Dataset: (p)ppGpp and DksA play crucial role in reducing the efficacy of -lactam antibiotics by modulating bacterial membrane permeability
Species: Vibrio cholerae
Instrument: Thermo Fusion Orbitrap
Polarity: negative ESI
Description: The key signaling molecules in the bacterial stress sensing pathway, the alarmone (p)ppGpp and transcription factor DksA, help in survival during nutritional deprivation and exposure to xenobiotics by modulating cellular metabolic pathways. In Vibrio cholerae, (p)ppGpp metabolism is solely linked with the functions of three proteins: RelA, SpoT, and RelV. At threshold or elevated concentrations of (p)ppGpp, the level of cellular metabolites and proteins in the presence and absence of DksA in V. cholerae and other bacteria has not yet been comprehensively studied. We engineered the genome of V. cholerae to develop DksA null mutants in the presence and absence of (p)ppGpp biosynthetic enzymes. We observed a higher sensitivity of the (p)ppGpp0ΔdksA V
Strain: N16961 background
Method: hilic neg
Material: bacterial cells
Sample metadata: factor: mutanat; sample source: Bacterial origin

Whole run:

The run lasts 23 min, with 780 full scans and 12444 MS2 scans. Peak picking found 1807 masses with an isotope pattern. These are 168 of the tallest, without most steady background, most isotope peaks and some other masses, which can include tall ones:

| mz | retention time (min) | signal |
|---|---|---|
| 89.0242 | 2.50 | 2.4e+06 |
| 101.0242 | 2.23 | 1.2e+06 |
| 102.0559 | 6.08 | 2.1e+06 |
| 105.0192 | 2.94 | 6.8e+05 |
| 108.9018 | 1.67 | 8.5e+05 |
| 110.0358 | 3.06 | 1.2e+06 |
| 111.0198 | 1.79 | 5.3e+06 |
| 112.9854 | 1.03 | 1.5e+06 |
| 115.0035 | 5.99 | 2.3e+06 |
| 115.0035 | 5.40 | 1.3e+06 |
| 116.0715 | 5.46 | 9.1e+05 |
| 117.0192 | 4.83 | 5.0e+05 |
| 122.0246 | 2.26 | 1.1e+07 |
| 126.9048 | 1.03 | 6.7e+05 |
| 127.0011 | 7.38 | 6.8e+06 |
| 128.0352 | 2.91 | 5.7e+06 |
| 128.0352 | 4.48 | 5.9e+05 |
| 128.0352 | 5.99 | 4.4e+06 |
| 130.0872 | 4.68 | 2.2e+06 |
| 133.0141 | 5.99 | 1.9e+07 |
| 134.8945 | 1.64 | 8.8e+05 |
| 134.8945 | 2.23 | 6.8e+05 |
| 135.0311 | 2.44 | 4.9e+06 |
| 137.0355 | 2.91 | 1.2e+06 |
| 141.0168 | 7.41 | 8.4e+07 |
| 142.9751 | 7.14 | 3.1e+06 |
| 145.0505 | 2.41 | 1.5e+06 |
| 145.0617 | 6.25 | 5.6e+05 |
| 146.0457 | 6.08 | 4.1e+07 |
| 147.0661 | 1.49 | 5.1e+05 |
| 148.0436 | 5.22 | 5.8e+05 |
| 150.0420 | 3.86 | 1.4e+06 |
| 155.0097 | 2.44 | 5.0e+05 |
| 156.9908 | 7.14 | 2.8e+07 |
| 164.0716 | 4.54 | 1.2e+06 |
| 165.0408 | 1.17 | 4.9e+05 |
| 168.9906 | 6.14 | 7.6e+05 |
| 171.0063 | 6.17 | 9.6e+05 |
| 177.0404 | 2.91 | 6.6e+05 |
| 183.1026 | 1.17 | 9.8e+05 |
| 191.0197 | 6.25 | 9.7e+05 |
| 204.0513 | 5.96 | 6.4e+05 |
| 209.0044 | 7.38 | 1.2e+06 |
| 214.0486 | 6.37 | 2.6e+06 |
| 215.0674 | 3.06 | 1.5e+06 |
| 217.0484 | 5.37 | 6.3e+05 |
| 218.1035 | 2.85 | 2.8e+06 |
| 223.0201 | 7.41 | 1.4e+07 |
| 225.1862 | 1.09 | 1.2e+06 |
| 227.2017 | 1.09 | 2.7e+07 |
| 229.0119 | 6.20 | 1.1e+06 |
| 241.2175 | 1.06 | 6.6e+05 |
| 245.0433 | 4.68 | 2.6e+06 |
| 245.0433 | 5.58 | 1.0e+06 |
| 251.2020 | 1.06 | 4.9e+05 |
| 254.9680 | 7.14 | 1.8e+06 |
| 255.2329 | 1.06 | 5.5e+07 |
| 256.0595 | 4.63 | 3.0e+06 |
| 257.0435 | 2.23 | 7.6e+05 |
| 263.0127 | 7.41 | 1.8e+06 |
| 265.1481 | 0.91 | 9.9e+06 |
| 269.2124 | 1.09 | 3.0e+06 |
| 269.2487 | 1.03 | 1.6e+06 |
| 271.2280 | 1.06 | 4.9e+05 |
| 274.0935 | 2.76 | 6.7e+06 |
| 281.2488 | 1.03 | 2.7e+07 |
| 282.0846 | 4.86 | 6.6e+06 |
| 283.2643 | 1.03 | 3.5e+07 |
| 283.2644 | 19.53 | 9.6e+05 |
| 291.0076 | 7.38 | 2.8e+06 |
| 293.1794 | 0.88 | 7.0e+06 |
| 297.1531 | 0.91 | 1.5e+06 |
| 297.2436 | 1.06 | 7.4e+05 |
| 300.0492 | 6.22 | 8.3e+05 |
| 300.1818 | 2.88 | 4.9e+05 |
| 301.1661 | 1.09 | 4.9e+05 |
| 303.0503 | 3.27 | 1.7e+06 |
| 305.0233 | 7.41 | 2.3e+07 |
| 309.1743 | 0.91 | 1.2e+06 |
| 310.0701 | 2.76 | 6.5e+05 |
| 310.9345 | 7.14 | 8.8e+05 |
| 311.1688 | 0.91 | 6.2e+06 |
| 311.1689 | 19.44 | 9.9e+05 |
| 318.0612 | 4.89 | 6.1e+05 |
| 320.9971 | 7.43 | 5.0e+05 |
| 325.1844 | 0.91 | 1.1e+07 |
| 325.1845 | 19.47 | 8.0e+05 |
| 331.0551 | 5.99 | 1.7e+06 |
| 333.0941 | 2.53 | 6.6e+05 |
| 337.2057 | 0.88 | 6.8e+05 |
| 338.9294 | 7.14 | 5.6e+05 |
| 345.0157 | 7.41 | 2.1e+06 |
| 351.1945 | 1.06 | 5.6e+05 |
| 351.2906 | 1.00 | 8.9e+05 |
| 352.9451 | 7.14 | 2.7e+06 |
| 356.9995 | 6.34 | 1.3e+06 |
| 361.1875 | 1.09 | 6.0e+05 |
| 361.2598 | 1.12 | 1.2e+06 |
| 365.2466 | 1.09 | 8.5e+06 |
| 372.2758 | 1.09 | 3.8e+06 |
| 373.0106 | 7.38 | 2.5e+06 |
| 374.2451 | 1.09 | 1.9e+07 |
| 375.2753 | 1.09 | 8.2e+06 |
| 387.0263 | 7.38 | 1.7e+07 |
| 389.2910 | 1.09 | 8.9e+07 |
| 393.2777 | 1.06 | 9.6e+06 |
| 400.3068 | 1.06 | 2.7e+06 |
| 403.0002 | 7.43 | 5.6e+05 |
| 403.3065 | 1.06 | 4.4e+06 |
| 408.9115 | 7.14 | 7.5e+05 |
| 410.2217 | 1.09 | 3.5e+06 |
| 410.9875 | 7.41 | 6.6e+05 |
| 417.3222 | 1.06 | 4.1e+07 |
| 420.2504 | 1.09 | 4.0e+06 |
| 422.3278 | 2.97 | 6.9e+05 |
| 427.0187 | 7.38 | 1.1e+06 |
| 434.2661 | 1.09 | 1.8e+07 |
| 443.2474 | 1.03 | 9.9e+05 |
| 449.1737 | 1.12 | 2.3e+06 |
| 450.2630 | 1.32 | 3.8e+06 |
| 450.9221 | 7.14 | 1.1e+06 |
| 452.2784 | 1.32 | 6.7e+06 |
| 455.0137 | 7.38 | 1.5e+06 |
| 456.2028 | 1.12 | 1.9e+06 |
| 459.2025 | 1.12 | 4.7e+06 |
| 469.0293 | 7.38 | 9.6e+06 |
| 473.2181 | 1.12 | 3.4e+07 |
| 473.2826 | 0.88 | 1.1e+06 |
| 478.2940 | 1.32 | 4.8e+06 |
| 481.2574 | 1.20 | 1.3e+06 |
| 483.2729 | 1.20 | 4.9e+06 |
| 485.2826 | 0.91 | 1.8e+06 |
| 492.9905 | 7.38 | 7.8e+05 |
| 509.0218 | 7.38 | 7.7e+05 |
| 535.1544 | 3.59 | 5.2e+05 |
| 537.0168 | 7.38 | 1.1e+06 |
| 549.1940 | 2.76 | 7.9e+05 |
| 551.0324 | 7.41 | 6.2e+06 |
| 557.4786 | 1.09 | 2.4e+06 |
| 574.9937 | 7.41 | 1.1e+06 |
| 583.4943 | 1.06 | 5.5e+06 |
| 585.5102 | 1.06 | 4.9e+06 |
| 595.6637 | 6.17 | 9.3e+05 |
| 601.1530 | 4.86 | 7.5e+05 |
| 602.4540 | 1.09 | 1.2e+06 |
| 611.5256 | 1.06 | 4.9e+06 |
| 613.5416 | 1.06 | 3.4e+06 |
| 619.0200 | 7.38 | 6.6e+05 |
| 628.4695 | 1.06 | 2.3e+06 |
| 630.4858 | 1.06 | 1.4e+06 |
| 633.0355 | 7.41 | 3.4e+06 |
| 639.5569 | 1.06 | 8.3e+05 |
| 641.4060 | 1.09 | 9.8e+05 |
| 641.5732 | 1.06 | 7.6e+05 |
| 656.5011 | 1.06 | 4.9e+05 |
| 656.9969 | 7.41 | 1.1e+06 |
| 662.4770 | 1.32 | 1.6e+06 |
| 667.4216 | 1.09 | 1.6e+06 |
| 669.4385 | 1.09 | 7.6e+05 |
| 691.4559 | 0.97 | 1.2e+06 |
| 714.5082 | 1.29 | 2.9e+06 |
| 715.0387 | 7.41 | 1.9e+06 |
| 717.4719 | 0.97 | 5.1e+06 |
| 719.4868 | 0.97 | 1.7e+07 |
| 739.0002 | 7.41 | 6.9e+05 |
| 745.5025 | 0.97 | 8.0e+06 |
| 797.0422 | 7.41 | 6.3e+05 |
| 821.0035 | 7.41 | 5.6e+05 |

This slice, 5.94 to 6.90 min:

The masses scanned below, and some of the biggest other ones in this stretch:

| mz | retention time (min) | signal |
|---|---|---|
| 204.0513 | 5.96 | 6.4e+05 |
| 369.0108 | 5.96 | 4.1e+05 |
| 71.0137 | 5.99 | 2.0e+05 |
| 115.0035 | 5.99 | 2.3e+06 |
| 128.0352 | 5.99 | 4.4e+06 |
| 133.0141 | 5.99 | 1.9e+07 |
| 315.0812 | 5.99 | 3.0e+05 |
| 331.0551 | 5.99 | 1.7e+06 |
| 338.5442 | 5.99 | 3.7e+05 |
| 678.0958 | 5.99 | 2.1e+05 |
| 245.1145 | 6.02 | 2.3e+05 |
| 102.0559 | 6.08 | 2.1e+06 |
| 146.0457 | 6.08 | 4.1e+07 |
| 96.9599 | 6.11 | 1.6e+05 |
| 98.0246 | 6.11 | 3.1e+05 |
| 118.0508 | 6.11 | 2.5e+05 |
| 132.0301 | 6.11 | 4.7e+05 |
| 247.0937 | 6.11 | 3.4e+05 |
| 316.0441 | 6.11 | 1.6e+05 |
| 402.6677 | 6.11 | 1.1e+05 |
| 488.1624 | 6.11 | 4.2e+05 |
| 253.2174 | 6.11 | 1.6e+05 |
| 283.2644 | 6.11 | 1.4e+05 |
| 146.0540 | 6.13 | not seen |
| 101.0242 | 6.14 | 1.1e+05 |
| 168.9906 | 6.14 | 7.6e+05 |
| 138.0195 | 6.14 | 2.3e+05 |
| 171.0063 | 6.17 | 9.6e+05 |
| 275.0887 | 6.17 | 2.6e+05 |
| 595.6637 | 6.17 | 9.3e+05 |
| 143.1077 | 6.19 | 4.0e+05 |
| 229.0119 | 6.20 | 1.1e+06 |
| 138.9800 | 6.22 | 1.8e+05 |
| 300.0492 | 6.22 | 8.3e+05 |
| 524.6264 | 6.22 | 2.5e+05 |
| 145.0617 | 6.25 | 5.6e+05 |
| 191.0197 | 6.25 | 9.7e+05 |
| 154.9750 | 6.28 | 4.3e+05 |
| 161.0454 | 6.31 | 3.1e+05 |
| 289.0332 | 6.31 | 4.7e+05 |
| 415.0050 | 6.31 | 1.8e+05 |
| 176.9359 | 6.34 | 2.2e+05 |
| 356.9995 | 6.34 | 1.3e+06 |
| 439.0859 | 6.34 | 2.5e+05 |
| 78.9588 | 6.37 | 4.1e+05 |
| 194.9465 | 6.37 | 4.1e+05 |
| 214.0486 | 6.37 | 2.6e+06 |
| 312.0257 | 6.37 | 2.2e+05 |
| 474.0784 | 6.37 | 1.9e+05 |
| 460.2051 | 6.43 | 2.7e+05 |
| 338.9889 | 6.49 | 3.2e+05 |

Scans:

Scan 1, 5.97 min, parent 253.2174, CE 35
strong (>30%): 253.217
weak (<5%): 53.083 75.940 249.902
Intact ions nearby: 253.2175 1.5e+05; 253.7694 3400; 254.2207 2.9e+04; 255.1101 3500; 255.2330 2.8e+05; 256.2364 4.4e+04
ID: Ion formula probably C16H29O2-.

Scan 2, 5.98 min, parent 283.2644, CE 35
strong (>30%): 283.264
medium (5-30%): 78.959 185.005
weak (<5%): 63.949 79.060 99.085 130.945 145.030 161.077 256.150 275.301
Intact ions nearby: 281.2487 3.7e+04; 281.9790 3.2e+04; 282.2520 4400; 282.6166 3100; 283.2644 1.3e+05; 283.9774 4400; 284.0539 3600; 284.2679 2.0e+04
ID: Ion formula probably C18H35O2-.

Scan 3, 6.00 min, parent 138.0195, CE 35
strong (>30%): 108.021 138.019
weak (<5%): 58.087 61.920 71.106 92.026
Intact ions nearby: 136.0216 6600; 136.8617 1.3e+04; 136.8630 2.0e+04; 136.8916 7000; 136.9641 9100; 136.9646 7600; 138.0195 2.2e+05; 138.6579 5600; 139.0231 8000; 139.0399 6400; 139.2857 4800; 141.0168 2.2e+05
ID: C6H4NO3-; most likely C6H5NO3 as [M-H]-. No structure assigned.

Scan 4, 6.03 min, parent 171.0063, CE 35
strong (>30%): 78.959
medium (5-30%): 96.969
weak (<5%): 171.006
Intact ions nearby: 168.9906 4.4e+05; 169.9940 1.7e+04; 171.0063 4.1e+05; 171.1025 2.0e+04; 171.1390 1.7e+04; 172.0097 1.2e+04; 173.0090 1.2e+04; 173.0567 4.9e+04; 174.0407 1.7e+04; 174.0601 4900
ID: Tentatively Glycerol 3-phosphate, O=P(O)(O)OCC(O)CO (C3H9O6P, [M-H]-).
Chance of each structure for C3H9O6P [M-H]-: Glycerol 3-phosphate, O=P(O)(O)OCC(O)CO: 53% | Glycerol 2-phosphate, O=P(O)(O)OC(CO)CO: 23% | other: 24%
Annotated peaks: m/z 78.959 O3P- (C3H8O3 lost) | m/z 96.969 H2O4P- (C3H6O2 lost) | m/z 171.006 precursor

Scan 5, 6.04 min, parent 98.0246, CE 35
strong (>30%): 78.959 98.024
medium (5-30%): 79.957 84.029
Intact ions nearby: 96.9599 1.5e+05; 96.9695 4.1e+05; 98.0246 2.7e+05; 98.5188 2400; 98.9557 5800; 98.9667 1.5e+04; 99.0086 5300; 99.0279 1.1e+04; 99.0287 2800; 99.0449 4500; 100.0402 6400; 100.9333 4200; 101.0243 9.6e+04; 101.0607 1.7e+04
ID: Ion formula C4H4NO2-; adduct and structure open. May be an in-source fragment.

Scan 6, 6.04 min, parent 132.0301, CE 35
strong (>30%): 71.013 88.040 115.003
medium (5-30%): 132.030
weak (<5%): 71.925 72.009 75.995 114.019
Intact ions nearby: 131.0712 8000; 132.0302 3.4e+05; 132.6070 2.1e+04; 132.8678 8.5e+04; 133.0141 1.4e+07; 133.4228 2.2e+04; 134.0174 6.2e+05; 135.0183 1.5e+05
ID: Ion formula C4H6NO4-; adduct and structure open. Likely class: Carboxylic acids and derivatives.
Annotated peaks: m/z 71.013 C3H3O2- (CH3NO2 lost) | m/z 88.040 C3H6NO2- (CO2 lost) | m/z 114.019 C4H4NO3- (H2O lost) | m/z 115.003 C4H3O4- (NH3 lost) | m/z 132.030 precursor

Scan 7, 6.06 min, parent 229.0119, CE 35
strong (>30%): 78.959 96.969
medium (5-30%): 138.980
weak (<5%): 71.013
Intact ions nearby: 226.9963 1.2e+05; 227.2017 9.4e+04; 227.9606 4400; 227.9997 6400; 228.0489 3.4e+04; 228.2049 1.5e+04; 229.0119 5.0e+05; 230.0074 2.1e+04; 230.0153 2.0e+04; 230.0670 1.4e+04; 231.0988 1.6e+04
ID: Tentatively Ribose-5-phosphate, O=CC(O)C(O)C(O)COP(=O)(O)O (C5H11O8P, [M-H]-).
Chance of each structure for C5H11O8P [M-H]-: Ribose-5-phosphate, O=CC(O)C(O)C(O)COP(=O)(O)O: 59% | Ribose 5-phosphate, O=P(O)(O)OCC1OC(O)C(O)C1O: 8% | other: 33%
Annotated peaks: m/z 78.959 O3P- | m/z 96.969 H2O4P- | m/z 138.980 C2H4O5P- (C3H6O3 lost)

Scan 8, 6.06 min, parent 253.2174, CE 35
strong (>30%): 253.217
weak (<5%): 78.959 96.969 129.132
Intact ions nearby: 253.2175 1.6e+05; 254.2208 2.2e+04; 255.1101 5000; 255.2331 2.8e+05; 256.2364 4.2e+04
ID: Ion formula probably C16H29O2-.

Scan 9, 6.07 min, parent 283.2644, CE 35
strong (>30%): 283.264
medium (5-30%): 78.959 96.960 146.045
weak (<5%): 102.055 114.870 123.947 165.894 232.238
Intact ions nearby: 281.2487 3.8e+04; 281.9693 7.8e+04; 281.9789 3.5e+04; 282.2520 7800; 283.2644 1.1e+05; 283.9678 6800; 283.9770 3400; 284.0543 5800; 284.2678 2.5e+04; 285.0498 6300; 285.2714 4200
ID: C18H35O2-; most likely C18H36O2 as [M-H]-. No structure assigned.

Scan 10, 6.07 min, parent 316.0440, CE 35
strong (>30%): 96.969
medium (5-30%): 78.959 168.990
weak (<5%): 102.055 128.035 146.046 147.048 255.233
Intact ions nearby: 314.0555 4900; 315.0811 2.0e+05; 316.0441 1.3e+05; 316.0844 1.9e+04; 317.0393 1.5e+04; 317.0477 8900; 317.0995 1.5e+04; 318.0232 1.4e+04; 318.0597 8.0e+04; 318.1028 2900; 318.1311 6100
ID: C8H15NO10P-; most likely C8H16NO10P as [M-H]-. No structure assigned.
Annotated peaks: m/z 78.959 O3P- | m/z 96.969 H2O4P- | m/z 146.046 C5H8NO4- | m/z 168.990 C3H6O6P-

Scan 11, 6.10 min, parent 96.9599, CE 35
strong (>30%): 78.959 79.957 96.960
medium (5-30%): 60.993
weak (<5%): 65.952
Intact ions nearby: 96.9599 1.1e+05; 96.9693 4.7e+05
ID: Reads as inorganic or metal-containing ion. This scan alone may not settle the call. The spectrum may be mixed.

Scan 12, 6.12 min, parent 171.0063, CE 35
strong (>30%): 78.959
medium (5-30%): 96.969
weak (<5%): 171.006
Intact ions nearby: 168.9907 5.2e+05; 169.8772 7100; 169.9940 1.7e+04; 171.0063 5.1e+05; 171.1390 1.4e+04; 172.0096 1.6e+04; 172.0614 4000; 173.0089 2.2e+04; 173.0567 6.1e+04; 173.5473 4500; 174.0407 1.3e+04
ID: Tentatively Glycerol 3-phosphate, O=P(O)(O)OCC(O)CO (C3H9O6P, [M-H]-).
Chance of each structure for C3H9O6P [M-H]-: Glycerol 3-phosphate, O=P(O)(O)OCC(O)CO: 53% | Glycerol 2-phosphate, O=P(O)(O)OC(CO)CO: 23% | other: 24%
Annotated peaks: m/z 78.959 O3P- (C3H8O3 lost) | m/z 96.969 H2O4P- (C3H6O2 lost) | m/z 171.006 precursor

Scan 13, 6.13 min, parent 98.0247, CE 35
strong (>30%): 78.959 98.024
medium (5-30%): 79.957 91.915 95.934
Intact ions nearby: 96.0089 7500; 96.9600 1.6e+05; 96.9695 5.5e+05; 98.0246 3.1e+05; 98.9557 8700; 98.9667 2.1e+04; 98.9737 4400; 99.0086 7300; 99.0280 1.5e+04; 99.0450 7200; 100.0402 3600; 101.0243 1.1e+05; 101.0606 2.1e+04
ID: Ion formula probably C4H4NO2-.

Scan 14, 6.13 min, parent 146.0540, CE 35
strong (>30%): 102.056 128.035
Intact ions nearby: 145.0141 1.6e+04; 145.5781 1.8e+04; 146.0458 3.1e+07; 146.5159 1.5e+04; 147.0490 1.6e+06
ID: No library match. No confident formula.

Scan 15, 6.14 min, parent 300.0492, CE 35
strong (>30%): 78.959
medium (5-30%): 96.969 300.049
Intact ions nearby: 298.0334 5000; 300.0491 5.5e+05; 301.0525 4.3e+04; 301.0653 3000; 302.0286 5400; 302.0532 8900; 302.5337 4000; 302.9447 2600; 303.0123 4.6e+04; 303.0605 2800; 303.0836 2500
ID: Tentatively N-Acetyl-D-Glucosamine 6-Phosphate, CC(=O)NC1C(O)OC(COP(=O)(O)O)C(O)C1O (C8H16NO9P, [M-H]-). Likely class: Organooxygen compounds.
Chance of each structure for C8H16NO9P [M-H]-: N-Acetyl-D-Glucosamine 6-Phosphate, CC(=O)NC1C(O)OC(COP(=O)(O)O)C(O)C1O: 59% | CC(=O)NC(C=O)C(O)C(O)C(O)COP(=O)(O)O: 7% | other: 34%
Annotated peaks: m/z 78.959 O3P- | m/z 96.969 H2O4P- | m/z 300.049 precursor

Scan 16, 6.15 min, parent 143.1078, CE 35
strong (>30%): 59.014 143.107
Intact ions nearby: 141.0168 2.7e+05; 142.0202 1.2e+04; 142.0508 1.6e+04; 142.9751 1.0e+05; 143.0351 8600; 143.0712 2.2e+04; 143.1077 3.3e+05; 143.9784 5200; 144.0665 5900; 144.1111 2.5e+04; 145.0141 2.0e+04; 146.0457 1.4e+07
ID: C8H15O2-; most likely C8H16O2 as [M-H]-. No structure assigned.
Chance of each structure for C8H16O2 [M-H]-: Hexyl acetate, CCCCCCOC(C)=O: 15% | octanoate, CCCCCCCC(=O)O: 8% | oct-4-ene-1,2-diol, CCCC=CCC(O)CO: 3% | other: 74%
Annotated peaks: m/z 59.014 C2H3O2- (C6H12 lost) | m/z 143.107 precursor

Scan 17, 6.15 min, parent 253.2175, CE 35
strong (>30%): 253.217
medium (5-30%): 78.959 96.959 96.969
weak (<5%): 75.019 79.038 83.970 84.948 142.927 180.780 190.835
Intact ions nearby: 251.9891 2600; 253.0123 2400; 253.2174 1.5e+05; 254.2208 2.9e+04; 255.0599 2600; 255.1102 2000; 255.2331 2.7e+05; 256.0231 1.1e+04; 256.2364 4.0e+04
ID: Ion formula probably C16H29O2-. This scan alone may not settle the call.

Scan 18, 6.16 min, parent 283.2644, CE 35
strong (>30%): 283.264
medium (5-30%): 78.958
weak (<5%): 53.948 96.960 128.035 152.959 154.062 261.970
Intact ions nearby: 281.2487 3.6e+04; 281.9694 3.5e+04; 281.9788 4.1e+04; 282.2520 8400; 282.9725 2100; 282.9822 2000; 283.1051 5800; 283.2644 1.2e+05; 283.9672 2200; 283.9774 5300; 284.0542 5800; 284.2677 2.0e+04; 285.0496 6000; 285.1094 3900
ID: Ion formula probably C18H35O2-.

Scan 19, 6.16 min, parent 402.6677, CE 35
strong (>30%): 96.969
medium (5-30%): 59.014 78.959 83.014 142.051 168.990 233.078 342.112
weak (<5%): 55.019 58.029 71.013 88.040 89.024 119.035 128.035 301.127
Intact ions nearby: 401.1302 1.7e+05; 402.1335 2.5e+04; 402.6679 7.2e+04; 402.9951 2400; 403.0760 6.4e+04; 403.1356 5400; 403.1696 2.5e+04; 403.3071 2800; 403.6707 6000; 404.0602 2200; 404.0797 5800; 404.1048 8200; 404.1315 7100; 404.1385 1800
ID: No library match. No confident formula. The spectrum may be mixed.

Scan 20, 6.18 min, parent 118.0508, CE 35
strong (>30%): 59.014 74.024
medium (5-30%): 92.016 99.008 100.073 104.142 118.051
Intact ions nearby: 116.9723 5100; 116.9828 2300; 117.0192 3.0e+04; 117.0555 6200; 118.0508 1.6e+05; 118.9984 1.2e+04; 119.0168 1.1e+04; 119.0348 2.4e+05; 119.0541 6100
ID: Ion formula probably C4H8NO3-.
Annotated peaks: m/z 59.014 C2H3O2- (C2H5NO lost) | m/z 74.024 C2H4NO2- (C2H4O lost) | m/z 118.051 precursor

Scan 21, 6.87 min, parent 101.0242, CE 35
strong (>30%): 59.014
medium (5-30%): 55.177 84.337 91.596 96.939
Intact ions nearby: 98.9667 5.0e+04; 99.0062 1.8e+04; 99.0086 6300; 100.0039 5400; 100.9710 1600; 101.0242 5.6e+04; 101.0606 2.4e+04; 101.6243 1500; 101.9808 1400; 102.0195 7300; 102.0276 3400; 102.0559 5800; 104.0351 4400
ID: Ion formula C4H5O3-; adduct and structure open. This scan alone may not settle the call.
Annotated peaks: m/z 59.014 C2H3O2- (C2H2O lost)

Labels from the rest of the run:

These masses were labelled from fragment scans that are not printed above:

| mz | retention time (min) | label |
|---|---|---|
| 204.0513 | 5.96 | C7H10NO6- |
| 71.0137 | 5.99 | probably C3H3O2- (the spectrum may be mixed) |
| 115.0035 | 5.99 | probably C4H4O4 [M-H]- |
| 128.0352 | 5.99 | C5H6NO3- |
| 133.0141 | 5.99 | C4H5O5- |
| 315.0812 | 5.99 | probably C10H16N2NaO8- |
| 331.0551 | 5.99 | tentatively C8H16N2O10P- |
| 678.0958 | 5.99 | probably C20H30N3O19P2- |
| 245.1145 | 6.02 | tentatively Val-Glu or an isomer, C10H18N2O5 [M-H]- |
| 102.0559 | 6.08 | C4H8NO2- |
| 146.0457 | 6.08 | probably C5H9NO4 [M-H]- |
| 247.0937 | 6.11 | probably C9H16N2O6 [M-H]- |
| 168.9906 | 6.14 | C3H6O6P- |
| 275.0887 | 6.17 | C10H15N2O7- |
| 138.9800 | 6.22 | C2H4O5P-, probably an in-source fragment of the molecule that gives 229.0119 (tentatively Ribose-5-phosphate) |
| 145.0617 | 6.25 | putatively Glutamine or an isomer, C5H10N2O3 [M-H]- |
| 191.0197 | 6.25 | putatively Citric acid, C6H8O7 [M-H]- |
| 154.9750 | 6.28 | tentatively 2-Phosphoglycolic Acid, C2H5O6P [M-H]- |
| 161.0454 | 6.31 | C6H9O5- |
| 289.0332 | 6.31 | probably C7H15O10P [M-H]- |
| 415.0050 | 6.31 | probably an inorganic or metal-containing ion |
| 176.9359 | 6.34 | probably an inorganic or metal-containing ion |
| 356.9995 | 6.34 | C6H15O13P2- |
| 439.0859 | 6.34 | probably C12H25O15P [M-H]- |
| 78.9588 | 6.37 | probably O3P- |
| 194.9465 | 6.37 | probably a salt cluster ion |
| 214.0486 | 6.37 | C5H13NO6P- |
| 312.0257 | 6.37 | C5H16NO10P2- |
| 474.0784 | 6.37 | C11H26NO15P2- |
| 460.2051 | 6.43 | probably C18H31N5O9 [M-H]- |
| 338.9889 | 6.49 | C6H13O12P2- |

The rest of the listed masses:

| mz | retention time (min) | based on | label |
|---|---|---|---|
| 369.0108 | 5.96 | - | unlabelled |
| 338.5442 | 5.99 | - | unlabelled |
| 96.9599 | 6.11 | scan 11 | probably an inorganic or metal-containing ion |
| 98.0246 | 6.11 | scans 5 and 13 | probably C4H4NO2- |
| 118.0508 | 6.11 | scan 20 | tentatively C4H8NO3- |
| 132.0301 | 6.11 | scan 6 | C4H6NO4- |
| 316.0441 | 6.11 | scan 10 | probably C8H16NO10P [M-H]- |
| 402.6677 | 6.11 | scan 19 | unlabelled |
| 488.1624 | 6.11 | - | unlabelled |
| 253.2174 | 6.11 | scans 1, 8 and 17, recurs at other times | tentatively C16H29O2- (perhaps background, or a peak's tail) |
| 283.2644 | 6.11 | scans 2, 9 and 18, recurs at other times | probably C18H36O2 [M-H]- (perhaps background, or a peak's tail) |
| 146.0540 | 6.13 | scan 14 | unlabelled |
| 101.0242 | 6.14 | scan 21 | probably C4H5O3- |
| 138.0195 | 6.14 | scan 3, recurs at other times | probably C6H5NO3 [M-H]- (perhaps background, or a peak's tail) |
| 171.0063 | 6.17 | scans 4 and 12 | tentatively Glycerol 3-phosphate, C3H9O6P [M-H]- |
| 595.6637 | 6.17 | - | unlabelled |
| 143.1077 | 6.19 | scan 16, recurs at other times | probably C8H16O2 [M-H]- (perhaps background, or a peak's tail) |
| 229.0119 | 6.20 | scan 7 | tentatively Ribose-5-phosphate, C5H11O8P [M-H]- |
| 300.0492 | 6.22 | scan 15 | tentatively N-Acetyl-D-Glucosamine 6-Phosphate, C8H16NO9P [M-H]- |
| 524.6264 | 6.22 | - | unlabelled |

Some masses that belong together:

- At 6.20 min, 2 masses probably come from one molecule, tentatively Ribose-5-phosphate (C5H11O8P): 229.0119 [M-H]- and 138.9800 fragment.